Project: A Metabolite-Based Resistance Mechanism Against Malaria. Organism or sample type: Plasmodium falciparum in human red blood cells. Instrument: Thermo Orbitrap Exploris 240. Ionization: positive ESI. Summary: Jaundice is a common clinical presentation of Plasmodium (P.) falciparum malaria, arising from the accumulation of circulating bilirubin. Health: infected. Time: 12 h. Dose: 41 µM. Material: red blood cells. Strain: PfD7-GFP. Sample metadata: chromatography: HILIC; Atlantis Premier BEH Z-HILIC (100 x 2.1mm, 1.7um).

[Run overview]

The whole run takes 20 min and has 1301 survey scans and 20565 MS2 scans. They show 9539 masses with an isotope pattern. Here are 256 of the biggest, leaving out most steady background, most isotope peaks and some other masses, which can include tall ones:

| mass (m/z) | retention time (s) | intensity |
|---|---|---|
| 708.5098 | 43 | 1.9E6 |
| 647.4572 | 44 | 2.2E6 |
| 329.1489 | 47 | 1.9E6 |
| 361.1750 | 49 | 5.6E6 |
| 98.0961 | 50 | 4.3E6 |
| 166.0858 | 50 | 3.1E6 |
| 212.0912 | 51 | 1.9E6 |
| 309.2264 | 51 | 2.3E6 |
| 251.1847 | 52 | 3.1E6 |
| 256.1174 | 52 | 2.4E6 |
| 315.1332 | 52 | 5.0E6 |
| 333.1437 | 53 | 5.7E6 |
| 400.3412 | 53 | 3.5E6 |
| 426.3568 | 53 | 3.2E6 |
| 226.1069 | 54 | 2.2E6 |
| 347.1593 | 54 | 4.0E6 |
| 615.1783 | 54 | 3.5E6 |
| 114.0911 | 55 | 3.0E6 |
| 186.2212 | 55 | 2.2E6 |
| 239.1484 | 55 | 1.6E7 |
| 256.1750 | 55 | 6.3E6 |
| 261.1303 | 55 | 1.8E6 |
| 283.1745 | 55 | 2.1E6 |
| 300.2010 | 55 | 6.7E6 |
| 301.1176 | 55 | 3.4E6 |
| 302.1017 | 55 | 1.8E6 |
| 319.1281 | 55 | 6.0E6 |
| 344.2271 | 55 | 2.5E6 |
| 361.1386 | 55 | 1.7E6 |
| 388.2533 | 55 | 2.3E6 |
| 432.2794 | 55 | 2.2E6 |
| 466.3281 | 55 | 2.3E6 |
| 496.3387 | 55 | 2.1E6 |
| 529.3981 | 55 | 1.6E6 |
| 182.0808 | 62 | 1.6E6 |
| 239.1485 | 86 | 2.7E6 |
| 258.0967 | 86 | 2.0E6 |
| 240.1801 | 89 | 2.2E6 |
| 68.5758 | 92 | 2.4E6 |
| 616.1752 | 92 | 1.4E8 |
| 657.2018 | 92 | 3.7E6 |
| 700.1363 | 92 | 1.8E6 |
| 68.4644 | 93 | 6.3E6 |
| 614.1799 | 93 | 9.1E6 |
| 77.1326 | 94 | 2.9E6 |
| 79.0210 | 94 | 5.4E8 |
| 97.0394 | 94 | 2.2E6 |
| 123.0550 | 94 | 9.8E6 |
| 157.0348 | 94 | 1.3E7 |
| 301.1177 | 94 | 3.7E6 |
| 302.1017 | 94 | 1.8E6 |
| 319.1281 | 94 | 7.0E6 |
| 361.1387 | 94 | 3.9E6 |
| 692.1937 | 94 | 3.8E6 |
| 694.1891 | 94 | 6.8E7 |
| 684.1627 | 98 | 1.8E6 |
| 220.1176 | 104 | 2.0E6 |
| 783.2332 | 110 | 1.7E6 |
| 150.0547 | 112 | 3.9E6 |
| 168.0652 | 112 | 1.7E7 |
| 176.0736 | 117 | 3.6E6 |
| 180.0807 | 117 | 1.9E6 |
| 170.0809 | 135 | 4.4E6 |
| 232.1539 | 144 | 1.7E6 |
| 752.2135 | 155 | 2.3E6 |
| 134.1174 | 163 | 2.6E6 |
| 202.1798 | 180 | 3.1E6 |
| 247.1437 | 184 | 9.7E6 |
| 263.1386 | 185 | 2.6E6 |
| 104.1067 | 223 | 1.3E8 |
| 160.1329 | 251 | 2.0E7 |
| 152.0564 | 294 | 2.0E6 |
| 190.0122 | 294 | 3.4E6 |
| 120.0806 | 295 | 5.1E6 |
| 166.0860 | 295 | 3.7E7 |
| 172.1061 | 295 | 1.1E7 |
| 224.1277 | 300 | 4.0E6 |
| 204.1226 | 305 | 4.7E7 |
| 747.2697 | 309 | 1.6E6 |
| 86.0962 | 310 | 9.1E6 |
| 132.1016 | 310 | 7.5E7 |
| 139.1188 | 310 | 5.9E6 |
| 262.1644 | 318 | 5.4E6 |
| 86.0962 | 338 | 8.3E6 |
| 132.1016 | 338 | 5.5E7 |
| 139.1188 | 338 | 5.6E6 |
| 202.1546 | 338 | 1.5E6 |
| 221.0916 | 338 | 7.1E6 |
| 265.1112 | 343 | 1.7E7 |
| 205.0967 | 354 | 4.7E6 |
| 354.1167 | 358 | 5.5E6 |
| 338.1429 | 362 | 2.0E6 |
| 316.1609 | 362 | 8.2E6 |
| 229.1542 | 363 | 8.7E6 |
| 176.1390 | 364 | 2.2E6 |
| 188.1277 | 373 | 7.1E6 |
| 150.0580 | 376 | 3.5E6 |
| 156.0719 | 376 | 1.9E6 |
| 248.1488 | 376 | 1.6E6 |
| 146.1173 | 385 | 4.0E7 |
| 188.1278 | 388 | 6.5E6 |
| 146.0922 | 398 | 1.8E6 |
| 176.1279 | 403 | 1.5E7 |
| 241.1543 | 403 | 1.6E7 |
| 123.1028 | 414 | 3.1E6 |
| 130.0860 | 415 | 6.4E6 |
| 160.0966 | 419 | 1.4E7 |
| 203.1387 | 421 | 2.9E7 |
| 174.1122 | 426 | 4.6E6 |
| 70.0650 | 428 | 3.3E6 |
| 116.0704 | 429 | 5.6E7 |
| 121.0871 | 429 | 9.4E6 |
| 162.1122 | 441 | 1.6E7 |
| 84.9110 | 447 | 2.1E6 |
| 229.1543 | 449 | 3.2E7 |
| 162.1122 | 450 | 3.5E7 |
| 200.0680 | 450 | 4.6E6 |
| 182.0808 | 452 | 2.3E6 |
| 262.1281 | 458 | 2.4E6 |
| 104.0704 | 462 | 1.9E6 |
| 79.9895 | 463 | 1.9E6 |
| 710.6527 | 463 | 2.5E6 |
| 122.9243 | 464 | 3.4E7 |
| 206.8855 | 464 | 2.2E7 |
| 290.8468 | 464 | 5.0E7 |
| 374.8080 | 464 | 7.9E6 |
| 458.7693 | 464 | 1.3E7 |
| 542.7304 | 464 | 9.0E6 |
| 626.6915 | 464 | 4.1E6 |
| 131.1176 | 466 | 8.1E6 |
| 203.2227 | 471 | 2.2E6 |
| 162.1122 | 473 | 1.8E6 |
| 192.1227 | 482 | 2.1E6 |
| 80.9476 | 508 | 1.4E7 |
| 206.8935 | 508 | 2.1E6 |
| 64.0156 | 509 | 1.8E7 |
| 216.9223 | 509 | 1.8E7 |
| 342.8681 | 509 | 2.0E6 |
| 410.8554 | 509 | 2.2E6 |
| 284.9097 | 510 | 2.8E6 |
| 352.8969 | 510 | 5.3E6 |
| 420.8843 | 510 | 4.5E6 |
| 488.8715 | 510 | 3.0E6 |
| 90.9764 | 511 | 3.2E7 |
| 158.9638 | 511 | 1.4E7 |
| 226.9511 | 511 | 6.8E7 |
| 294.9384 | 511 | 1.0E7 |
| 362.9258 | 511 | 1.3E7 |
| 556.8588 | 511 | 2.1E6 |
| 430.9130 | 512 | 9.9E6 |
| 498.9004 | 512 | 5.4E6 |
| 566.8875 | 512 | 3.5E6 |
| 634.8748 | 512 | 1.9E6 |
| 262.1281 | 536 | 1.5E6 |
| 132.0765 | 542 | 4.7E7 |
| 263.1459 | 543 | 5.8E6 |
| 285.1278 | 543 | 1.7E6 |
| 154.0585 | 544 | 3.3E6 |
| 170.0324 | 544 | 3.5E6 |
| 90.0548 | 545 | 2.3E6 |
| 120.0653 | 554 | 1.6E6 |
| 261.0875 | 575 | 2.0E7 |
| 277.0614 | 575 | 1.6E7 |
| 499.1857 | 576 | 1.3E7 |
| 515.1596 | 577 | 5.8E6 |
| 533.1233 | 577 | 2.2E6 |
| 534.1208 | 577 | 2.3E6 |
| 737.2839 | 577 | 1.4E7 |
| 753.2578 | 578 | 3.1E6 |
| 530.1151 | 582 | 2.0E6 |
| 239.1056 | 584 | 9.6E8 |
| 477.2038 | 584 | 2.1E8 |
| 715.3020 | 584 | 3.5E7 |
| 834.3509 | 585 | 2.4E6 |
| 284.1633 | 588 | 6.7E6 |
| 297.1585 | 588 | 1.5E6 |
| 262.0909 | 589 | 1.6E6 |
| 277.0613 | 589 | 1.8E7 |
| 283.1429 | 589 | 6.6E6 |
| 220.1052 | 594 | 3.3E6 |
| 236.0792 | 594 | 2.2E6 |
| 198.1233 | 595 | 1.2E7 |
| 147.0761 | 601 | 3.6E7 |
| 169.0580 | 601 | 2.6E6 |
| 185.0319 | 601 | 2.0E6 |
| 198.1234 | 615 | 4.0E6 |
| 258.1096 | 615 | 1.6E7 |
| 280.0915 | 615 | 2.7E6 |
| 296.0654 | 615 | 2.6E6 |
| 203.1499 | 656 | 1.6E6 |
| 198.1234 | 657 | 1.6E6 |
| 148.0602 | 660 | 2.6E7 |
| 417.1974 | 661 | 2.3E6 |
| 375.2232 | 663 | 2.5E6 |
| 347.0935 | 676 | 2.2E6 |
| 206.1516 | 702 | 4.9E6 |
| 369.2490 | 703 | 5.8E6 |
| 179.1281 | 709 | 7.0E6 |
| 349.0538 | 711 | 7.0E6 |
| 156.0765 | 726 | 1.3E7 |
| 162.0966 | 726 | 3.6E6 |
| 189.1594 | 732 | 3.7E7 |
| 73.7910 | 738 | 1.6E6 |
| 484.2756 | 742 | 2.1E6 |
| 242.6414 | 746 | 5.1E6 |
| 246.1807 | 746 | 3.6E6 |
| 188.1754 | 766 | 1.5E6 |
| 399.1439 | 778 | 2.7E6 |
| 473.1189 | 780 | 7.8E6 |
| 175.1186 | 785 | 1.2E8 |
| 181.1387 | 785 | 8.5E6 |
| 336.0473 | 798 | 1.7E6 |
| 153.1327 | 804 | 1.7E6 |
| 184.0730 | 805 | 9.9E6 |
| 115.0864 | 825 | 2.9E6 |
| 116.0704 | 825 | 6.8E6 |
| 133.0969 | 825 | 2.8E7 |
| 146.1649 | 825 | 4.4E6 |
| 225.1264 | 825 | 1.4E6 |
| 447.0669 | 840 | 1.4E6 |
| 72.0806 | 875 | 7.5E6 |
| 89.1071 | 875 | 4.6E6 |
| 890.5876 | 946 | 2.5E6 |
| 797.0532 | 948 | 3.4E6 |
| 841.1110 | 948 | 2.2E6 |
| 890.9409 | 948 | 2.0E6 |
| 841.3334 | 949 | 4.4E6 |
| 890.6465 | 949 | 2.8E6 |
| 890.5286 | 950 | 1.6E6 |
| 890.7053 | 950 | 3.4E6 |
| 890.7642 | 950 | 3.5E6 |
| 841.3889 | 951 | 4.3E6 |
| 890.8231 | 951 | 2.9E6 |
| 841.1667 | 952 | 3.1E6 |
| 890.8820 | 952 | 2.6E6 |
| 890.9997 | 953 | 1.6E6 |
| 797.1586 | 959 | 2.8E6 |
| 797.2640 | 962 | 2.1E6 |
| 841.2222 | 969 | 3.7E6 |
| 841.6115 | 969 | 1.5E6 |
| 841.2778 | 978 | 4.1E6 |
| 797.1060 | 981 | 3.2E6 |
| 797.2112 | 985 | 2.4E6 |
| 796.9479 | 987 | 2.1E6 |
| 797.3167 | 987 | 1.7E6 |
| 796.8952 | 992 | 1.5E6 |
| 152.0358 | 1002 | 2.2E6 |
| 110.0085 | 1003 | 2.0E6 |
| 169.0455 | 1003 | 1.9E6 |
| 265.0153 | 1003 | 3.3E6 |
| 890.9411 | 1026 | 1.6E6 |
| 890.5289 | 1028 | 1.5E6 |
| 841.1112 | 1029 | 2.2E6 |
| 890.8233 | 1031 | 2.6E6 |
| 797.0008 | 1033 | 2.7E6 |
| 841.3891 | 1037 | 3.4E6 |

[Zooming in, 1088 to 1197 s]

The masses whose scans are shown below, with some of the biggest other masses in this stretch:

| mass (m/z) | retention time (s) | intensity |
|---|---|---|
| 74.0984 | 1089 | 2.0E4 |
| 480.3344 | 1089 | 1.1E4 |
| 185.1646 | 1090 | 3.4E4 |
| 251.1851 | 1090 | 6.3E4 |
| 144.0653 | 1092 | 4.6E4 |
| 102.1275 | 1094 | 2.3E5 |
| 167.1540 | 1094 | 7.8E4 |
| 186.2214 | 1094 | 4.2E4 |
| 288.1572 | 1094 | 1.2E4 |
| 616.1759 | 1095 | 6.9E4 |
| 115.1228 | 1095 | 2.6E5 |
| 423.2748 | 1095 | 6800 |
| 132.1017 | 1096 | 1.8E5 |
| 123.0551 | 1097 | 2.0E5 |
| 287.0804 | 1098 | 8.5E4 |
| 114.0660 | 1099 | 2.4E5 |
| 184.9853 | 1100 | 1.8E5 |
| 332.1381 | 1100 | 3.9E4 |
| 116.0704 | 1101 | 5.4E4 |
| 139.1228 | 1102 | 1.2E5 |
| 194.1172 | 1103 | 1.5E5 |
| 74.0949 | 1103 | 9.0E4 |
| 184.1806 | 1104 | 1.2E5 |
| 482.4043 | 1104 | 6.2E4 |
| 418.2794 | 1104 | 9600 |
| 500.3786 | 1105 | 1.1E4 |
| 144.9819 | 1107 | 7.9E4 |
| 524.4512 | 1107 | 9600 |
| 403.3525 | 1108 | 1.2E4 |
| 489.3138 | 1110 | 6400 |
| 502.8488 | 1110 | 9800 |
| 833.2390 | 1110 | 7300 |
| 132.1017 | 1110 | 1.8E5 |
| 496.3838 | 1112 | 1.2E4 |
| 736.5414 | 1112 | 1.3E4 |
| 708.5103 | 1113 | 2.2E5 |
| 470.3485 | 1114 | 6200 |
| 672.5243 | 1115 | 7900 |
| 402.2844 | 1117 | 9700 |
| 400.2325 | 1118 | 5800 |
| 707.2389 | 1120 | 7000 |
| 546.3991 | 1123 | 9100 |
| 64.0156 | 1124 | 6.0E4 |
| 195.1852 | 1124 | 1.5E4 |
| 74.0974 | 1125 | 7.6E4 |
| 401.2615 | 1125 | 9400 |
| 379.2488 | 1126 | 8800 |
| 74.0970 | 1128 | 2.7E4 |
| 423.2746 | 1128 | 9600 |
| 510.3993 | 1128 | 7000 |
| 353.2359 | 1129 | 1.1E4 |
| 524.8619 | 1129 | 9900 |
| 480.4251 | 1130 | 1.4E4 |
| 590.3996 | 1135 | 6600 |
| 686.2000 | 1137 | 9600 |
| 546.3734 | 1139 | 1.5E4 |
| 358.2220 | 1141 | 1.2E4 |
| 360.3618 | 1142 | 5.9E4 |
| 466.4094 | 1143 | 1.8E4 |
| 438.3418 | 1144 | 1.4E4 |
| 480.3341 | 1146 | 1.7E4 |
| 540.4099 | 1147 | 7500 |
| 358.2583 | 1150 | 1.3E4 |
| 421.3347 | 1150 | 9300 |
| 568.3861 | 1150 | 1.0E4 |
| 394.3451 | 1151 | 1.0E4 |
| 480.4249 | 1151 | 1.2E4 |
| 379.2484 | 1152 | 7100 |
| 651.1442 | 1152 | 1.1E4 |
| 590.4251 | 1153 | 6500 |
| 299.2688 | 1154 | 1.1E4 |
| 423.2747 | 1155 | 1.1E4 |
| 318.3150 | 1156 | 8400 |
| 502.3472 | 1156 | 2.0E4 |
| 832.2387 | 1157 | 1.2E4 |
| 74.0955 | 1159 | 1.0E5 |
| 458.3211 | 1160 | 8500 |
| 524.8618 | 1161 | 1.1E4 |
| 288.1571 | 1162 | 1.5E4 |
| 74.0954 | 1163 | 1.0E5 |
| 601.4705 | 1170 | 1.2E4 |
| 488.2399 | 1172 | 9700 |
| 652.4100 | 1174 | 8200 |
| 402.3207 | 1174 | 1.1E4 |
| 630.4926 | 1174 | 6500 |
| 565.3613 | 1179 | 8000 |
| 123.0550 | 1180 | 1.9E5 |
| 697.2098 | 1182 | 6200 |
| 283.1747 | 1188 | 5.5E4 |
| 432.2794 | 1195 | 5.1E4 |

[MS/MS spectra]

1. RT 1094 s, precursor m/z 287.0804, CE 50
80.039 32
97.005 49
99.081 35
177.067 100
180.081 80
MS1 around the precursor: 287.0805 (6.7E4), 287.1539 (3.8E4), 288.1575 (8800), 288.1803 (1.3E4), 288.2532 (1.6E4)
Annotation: Tentatively CCC1(COP(C)(=O)OC)COP(C)(=O)OC1 (C9H20O6P2, [M+H]+). This scan alone may not settle the call.
Peaks:
177.067: C7H14O3P+
99.081: C6H11O+
97.005: CH6O3P+
Possible structures for C9H20O6P2 [M+H]+ (probability):
0.66 CCC1(COP(C)(=O)OC)COP(C)(=O)OC1
0.34 not listed

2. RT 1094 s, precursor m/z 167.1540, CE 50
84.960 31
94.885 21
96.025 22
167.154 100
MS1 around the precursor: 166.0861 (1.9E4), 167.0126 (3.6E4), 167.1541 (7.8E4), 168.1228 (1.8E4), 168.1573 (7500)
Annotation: Tentative composition C10H19N2+.

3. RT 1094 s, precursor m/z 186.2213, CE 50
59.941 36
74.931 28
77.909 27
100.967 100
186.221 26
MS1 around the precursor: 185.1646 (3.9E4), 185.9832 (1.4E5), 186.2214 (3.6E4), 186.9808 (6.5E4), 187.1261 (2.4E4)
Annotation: Tentative composition C12H28N+. Some main peaks are unassigned, so the spectrum may be mixed. The spectrum may be mixed.

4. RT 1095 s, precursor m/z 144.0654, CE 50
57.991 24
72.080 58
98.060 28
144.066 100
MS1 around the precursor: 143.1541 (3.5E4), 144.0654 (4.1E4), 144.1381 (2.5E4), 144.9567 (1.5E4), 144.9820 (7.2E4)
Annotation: C6H10NO3+; most likely C6H9NO3 as [M+H]+. No structure assigned. The spectrum may be mixed.
Peaks:
144.066: C6H10NO3+ precursor
98.060: C5H8NO+ loss of CH2O2
72.080: C4H10N+ loss of C2O3
Possible structures for C6H9NO3 [M+H]+ (probability):
0.38 Trimethadione, CN1C(=O)OC(C)(C)C1=O
0.62 not listed

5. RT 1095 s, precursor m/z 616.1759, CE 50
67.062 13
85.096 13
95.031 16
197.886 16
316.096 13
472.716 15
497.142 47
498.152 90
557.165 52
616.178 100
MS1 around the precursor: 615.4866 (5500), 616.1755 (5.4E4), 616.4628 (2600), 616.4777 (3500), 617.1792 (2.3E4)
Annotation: Ranked ion formulas (unconfirmed): C28H30N3O13+ 0.31.

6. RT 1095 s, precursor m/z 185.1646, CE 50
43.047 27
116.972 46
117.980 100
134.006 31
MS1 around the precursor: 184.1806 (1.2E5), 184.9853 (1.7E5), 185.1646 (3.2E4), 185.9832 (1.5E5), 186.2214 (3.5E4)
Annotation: Likely inorganic or metal-containing ion. This scan alone may not settle the call. The spectrum may be mixed.

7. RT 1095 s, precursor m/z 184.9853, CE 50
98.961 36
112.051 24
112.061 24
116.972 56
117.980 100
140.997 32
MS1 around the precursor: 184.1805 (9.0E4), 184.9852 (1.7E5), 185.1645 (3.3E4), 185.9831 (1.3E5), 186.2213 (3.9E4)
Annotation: Likely inorganic or metal-containing ion.

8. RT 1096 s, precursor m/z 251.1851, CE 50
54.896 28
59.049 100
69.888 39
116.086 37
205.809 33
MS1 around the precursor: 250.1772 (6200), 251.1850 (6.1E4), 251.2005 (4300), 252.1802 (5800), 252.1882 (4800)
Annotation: Ion formula C12H27O5+; adduct and structure open. This scan alone may not settle the call. Some main peaks are unassigned, so the spectrum may be mixed.

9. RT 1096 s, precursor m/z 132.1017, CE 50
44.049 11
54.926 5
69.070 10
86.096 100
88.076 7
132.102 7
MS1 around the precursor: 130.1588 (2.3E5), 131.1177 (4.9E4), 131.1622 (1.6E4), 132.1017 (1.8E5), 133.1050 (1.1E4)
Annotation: C6H14NO2+; most likely C6H13NO2 as [M+H]+. No structure assigned.
Peaks:
132.102: C6H14NO2+ precursor
88.076: C4H10NO+ loss of C2H4O
86.096: C5H12N+ loss of CH2O2
69.070: C5H9+ loss of CH5NO2
44.049: C2H6N+ loss of C4H8O2
Possible structures for C6H13NO2 [M+H]+ (probability):
0.27 Leucine, CC(C)CC(N)C(=O)O
0.04 Isoleucine, CCC(C)C(N)C(=O)O
0.69 not listed

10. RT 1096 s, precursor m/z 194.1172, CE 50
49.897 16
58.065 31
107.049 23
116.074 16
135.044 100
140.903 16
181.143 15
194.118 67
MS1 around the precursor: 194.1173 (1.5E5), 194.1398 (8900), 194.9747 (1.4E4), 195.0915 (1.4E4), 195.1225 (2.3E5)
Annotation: Precursor loses C3H9N to 135.044. Fragments with one fitting formula: 107.049 C7H7O+, 58.065 C3H8N+.

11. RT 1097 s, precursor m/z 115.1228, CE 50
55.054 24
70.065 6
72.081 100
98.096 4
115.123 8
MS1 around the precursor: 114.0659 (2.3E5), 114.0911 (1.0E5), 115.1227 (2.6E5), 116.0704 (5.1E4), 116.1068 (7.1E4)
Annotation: C6H15N2+; most likely C6H14N2 as [M+H]+. No structure assigned.
Peaks:
115.123: C6H15N2+ precursor
98.096: C6H12N+ loss of NH3
72.081: C4H10N+ loss of C2H5N
70.065: C4H8N+ loss of C2H7N
55.054: C4H7+ loss of C2H8N2
Possible structures for C6H14N2 [M+H]+ (probability):
0.05 2,4,5-trimethylimidazolidine, CC1NC(C)C(C)N1
0.04 2-methyl-1,3-diazepane, CC1NCCCCN1
0.04 N'-ethenylbutane-1,4-diamine, C=CNCCCCN
0.03 2-(aziridin-1-yl)-2-methylpropan-1-amine, CC(C)(CN)N1CC1
0.84 not listed

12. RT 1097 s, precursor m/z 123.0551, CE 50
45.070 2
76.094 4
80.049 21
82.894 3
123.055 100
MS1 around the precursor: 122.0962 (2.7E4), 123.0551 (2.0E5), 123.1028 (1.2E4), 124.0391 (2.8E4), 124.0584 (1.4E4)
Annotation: C6H7N2O+; most likely C6H6N2O as [M+H]+. No structure assigned.
Peaks:
123.055: C6H7N2O+ precursor
80.049: C5H6N+ loss of HNCO
Possible structures for C6H6N2O [M+H]+ (probability):
0.43 Nicotinamide, NC(=O)c1cccnc1
0.10 Isonicotinamide, NC(=O)c1ccncc1
0.06 4H-pyrrolo[1,2-e][1,2,5]oxadiazine, C1=NOc2cccn2C1
0.41 not listed

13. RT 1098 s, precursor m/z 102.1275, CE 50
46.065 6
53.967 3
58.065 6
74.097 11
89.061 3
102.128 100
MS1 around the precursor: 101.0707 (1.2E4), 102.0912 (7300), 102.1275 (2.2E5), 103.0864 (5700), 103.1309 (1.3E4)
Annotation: C6H16N+; most likely C6H15N as [M+H]+. No structure assigned. Likely class: Organonitrogen compounds.
Peaks:
102.128: C6H16N+ precursor
74.097: C4H12N+ loss of C2H4
58.065: C3H8N+ loss of C3H8
46.065: C2H8N+ loss of C4H8
Possible structures for C6H15N [M+H]+ (probability):
0.41 Triethylamine, CCN(CC)CC
0.19 hexylamine, CCCCCCN
0.05 methanidyl(pentan-2-yl)azanium, [CH2-][NH2+]C(C)CCC
0.35 not listed

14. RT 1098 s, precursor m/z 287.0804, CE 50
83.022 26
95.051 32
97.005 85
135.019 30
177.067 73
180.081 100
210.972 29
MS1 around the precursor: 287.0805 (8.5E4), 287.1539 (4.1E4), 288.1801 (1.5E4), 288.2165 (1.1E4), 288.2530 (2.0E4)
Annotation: Tentative composition C9H21O6P2+. This scan alone may not settle the call.
Peaks:
177.067: C7H14O3P+
135.019: C4H8O3P+
97.005: CH6O3P+

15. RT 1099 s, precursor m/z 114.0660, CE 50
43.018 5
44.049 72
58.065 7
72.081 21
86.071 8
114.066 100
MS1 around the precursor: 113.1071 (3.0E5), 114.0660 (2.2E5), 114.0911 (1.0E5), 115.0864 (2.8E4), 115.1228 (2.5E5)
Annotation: Likely Creatinine, CN1CC(=O)NC1=N (C4H7N3O, [M+H]+). Likely class: Carboxylic acids and derivatives.
Peaks:
114.066: C4H8N3O+ precursor
86.071: C3H8N3+ loss of CO
58.065: C3H8N+ loss of CN2O
44.049: C2H6N+ loss of C2H2N2O
43.018: C2H3O+ loss of C2H5N3
Possible structures for C4H7N3O [M+H]+ (probability):
0.87 Creatinine, CN1CC(=O)NC1=N
0.13 not listed

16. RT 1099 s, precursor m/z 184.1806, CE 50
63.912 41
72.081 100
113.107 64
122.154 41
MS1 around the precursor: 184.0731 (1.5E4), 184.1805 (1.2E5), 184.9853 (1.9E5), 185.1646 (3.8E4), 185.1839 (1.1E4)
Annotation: C10H22N3+; most likely C10H21N3 as [M+H]+. No structure assigned.
Peaks:
113.107: C6H13N2+ loss of C4H9N
72.081: C4H10N+

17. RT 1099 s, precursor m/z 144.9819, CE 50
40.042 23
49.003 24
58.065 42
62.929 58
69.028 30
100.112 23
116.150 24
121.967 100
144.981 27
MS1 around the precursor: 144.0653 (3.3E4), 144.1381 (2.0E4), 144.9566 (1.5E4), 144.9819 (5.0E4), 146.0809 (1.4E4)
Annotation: Likely inorganic or metal-containing ion. This scan alone may not settle the call.

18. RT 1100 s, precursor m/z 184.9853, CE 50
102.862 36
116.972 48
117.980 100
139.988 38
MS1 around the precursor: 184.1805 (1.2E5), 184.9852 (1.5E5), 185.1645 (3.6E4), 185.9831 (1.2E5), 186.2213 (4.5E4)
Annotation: Likely inorganic or metal-containing ion.

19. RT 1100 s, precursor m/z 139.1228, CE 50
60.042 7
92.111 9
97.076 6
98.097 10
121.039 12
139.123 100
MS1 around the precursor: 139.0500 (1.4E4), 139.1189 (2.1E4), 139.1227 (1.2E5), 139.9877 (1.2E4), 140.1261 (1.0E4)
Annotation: Tentative composition C8H15N2+.

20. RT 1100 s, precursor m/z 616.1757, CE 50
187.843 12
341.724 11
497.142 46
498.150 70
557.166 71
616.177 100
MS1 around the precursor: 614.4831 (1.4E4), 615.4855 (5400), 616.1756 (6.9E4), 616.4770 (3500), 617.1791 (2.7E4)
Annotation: Ranked ion formulas (unconfirmed): C28H30N3O13+ 0.16.

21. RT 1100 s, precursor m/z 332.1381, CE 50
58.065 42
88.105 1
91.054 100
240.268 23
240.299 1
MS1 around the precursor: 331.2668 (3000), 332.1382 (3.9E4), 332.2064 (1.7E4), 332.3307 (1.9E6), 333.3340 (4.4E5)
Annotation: Ranked ion formulas (unconfirmed): C11H28NO6P2+ 0.11. Fragments with one fitting formula: 91.054 C7H7+, 58.065 C3H8N+. Often a marker: 91.054 (benzyl or tropylium); isomers are possible. The spectrum may be mixed.

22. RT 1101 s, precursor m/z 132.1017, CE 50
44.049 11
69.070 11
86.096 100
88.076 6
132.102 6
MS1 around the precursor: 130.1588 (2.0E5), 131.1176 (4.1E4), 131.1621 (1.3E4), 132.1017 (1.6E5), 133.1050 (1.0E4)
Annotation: [M+H]+ of C6H13NO2; probably Leucine, CC(C)CC(N)C(=O)O or a near isomer. Likely class: Carboxylic acids and derivatives.
Peaks:
132.102: C6H14NO2+ precursor
88.076: C4H10NO+ loss of C2H4O
86.096: C5H12N+ loss of CH2O2
69.070: C5H9+ loss of CH5NO2
44.049: C2H6N+ loss of C4H8O2

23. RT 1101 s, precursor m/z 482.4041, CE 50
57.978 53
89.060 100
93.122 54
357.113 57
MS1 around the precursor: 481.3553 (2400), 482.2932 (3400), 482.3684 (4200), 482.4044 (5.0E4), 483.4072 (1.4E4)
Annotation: Tentative composition C25H56NO7+. This scan alone may not settle the call. Some main peaks are unassigned, so the spectrum may be mixed.

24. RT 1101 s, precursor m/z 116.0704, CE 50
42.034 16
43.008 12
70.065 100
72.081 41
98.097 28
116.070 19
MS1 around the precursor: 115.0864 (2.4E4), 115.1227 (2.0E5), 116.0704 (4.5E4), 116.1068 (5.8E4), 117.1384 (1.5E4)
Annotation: C5H10NO2+; most likely C5H9NO2 as [M+H]+. No structure assigned. Likely class: Carboxylic acids and derivatives. The spectrum may be mixed.
Peaks:
116.070: C5H10NO2+ precursor
72.081: C4H10N+ loss of CO2
70.065: C4H8N+ loss of CH2O2
42.034: C2H4N+ loss of C3H6O2
Possible structures for C5H9NO2 [M+H]+ (probability):
0.43 Proline, O=C(O)C1CCCN1
0.03 3-amino-4,4-dimethyloxetan-2-one, CC1(C)OC(=O)C1N
0.54 not listed

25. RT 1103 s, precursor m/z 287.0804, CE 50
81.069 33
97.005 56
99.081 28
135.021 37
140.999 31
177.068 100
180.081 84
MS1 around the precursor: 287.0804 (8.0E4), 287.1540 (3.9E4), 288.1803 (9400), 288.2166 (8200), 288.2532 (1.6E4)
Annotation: Tentative composition C9H21O6P2+.
Peaks:
177.068: C7H14O3P+
135.021: C4H8O3P+
99.081: C6H11O+
97.005: CH6O3P+
81.069: C6H9+
Possible structures for C9H20O6P2 [M+H]+ (probability):
0.26 CCC1(COP(C)(=O)OC)COP(C)(=O)OC1
0.74 not listed

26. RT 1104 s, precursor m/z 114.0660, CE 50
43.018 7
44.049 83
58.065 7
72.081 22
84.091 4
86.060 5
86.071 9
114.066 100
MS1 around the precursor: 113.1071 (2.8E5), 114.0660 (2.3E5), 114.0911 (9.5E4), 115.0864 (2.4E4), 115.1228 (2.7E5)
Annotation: Likely Creatinine, CN1CC(=O)NC1=N (C4H7N3O, [M+H]+). Likely class: Carboxylic acids and derivatives.
Peaks:
114.066: C4H8N3O+ precursor
86.071: C3H8N3+ loss of CO
58.065: C3H8N+ loss of CN2O
44.049: C2H6N+ loss of C2H2N2O
43.018: C2H3O+ loss of C2H5N3
Possible structures for C4H7N3O [M+H]+ (probability):
0.87 Creatinine, CN1CC(=O)NC1=N
0.13 not listed

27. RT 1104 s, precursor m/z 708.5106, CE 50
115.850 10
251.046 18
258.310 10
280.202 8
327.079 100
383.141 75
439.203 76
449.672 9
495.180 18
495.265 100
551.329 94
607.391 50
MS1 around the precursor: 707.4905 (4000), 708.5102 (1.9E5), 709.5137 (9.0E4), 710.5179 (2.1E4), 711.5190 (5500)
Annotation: Ranked ion formulas (unconfirmed): C44H71NO4P+ 0.39.

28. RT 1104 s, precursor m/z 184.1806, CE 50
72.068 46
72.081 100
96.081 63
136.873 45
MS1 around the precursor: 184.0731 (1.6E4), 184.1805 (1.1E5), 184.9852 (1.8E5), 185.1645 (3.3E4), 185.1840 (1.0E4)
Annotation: C10H22N3+; most likely C10H21N3 as [M+H]+. No structure assigned.
Peaks:
96.081: C6H10N+ loss of C4H12N2
72.081: C4H10N+

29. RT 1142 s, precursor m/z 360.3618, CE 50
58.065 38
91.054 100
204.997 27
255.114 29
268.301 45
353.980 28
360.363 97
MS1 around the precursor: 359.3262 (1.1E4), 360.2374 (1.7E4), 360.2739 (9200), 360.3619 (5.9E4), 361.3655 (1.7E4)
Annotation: Cetalkonium, CCCCCCCCCCCCCCCC[N+](C)(C)Cc1ccccc1 or a close isomer (C25H46N, [M]+). Likely class: Benzene and substituted derivatives.
Peaks:
360.363: C25H46N+ precursor
91.054: C7H7+
58.065: C3H8N+
Possible structures for C25H46N [M]+ (probability):
0.47 Cetalkonium, CCCCCCCCCCCCCCCC[N+](C)(C)Cc1ccccc1
0.53 not listed

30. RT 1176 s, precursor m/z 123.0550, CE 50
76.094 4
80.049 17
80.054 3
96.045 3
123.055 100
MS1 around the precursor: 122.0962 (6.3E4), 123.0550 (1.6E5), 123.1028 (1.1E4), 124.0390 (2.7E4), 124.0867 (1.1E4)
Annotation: C6H7N2O+; most likely C6H6N2O as [M+H]+. No structure assigned.
Peaks:
123.055: C6H7N2O+ precursor
96.045: C5H6NO+ loss of HCN
80.049: C5H6N+ loss of HNCO
Possible structures for C6H6N2O [M+H]+ (probability):
0.49 Nicotinamide, NC(=O)c1cccnc1
0.28 Isonicotinamide, NC(=O)c1ccncc1
0.23 not listed

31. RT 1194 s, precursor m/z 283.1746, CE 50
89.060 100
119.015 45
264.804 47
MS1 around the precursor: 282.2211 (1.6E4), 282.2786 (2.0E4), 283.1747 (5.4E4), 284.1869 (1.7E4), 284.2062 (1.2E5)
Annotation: Ion formula C12H27O7+; adduct and structure open.
Peaks:
89.060: C4H9O2+

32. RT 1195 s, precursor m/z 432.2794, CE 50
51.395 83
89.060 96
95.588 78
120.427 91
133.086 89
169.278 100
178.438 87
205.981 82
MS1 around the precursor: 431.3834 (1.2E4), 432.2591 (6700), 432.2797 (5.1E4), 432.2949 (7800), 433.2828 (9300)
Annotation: Tentative composition C18H42NO10+. Some main peaks are unassigned, so the spectrum may be mixed.

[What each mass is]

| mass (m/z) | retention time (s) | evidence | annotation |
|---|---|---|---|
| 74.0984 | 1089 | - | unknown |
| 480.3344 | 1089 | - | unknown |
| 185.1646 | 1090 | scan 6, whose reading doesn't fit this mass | unknown |
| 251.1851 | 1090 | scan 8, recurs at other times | probably C12H27O5+ (the spectrum may be mixed) (perhaps background, or a peak's tail) |
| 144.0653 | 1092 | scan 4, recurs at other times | probably C6H9NO3 [M+H]+ (the spectrum may be mixed) (perhaps background, or a peak's tail) |
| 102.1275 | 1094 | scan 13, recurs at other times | probably C6H15N [M+H]+ (perhaps background, or a peak's tail) |
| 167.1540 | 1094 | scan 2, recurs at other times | tentatively C10H19N2+ (perhaps background, or a peak's tail) |
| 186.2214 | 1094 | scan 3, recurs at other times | tentatively C12H28N+ (the spectrum may be mixed) (perhaps background, or a peak's tail) |
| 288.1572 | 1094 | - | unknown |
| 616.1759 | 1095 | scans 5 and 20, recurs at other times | unknown (perhaps background, or a peak's tail) |
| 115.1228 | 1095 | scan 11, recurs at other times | probably C6H14N2 [M+H]+ (perhaps background, or a peak's tail) |
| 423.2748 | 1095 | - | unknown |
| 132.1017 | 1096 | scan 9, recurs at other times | probably C6H13NO2 [M+H]+ (perhaps background, or a peak's tail) |
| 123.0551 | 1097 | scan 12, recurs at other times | probably C6H6N2O [M+H]+ (perhaps background, or a peak's tail) |
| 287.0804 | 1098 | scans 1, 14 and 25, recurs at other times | tentatively CCC1(COP(C)(=O)OC)COP(C)(=O)OC1, C9H20O6P2 [M+H]+, usually a lab contaminant (perhaps background, or a peak's tail) |
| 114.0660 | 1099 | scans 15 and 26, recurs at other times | likely Creatinine, C4H7N3O [M+H]+ (perhaps background, or a peak's tail) |
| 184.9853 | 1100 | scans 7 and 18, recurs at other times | probably an inorganic or metal-containing ion (perhaps background, or a peak's tail) |
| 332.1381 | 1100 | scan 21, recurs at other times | unknown (perhaps background, or a peak's tail) |
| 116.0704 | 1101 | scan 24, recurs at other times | probably C5H9NO2 [M+H]+ (the spectrum may be mixed) (perhaps background, or a peak's tail) |
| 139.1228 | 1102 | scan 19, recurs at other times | tentatively C8H15N2+ (perhaps background, or a peak's tail) |
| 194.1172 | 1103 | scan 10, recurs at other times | unknown (perhaps background, or a peak's tail) |
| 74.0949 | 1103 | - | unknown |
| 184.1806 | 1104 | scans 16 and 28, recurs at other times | probably C10H21N3 [M+H]+ (perhaps background, or a peak's tail) |
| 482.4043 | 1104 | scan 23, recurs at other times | tentatively C25H56NO7+ (the spectrum may be mixed) (perhaps background, or a peak's tail) |
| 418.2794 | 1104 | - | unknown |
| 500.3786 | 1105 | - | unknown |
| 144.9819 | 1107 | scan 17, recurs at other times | probably an inorganic or metal-containing ion (perhaps background, or a peak's tail) |
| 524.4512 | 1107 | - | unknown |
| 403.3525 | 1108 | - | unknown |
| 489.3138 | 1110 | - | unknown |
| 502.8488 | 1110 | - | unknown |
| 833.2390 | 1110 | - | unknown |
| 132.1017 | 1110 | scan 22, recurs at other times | likely Leucine or an isomer, C6H13NO2 [M+H]+ (perhaps background, or a peak's tail) |
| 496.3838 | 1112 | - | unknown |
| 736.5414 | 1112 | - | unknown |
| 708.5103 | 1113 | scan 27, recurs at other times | unknown (perhaps background, or a peak's tail) |
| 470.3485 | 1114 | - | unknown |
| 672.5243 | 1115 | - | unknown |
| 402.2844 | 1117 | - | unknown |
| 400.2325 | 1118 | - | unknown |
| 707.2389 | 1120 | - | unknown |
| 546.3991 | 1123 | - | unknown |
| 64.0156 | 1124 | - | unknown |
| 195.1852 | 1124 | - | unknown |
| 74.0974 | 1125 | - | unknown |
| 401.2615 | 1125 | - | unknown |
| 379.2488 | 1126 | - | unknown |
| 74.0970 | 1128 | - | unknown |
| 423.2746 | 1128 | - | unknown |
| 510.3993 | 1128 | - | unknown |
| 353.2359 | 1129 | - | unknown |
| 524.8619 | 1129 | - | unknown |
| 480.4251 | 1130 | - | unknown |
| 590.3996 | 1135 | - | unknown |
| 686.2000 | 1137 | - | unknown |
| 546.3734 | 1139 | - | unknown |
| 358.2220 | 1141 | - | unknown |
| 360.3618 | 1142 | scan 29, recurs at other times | Cetalkonium or an isomer, C25H46N [M]+, usually a lab contaminant (perhaps background, or a peak's tail) |
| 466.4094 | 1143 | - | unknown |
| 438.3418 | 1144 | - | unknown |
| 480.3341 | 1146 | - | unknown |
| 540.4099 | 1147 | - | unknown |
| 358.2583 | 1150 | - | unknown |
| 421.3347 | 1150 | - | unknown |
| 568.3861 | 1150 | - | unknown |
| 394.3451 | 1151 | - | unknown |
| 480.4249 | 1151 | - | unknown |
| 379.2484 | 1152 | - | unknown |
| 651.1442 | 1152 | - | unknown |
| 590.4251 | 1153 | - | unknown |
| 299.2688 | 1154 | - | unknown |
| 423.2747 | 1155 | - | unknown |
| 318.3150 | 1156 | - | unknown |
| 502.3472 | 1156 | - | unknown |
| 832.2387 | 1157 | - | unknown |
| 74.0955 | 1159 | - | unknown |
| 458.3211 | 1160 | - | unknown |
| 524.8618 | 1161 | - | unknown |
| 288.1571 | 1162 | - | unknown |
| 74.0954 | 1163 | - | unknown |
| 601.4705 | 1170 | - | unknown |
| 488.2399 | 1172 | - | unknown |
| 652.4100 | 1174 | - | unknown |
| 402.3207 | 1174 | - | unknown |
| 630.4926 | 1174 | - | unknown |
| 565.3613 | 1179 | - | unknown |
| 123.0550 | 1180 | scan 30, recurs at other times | probably C6H6N2O [M+H]+ (perhaps background, or a peak's tail) |
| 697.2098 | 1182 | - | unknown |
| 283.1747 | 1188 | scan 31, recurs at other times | C12H27O7+ (perhaps background, or a peak's tail) |
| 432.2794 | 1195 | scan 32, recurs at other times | tentatively C18H42NO10+ (the spectrum may be mixed) (perhaps background, or a peak's tail) |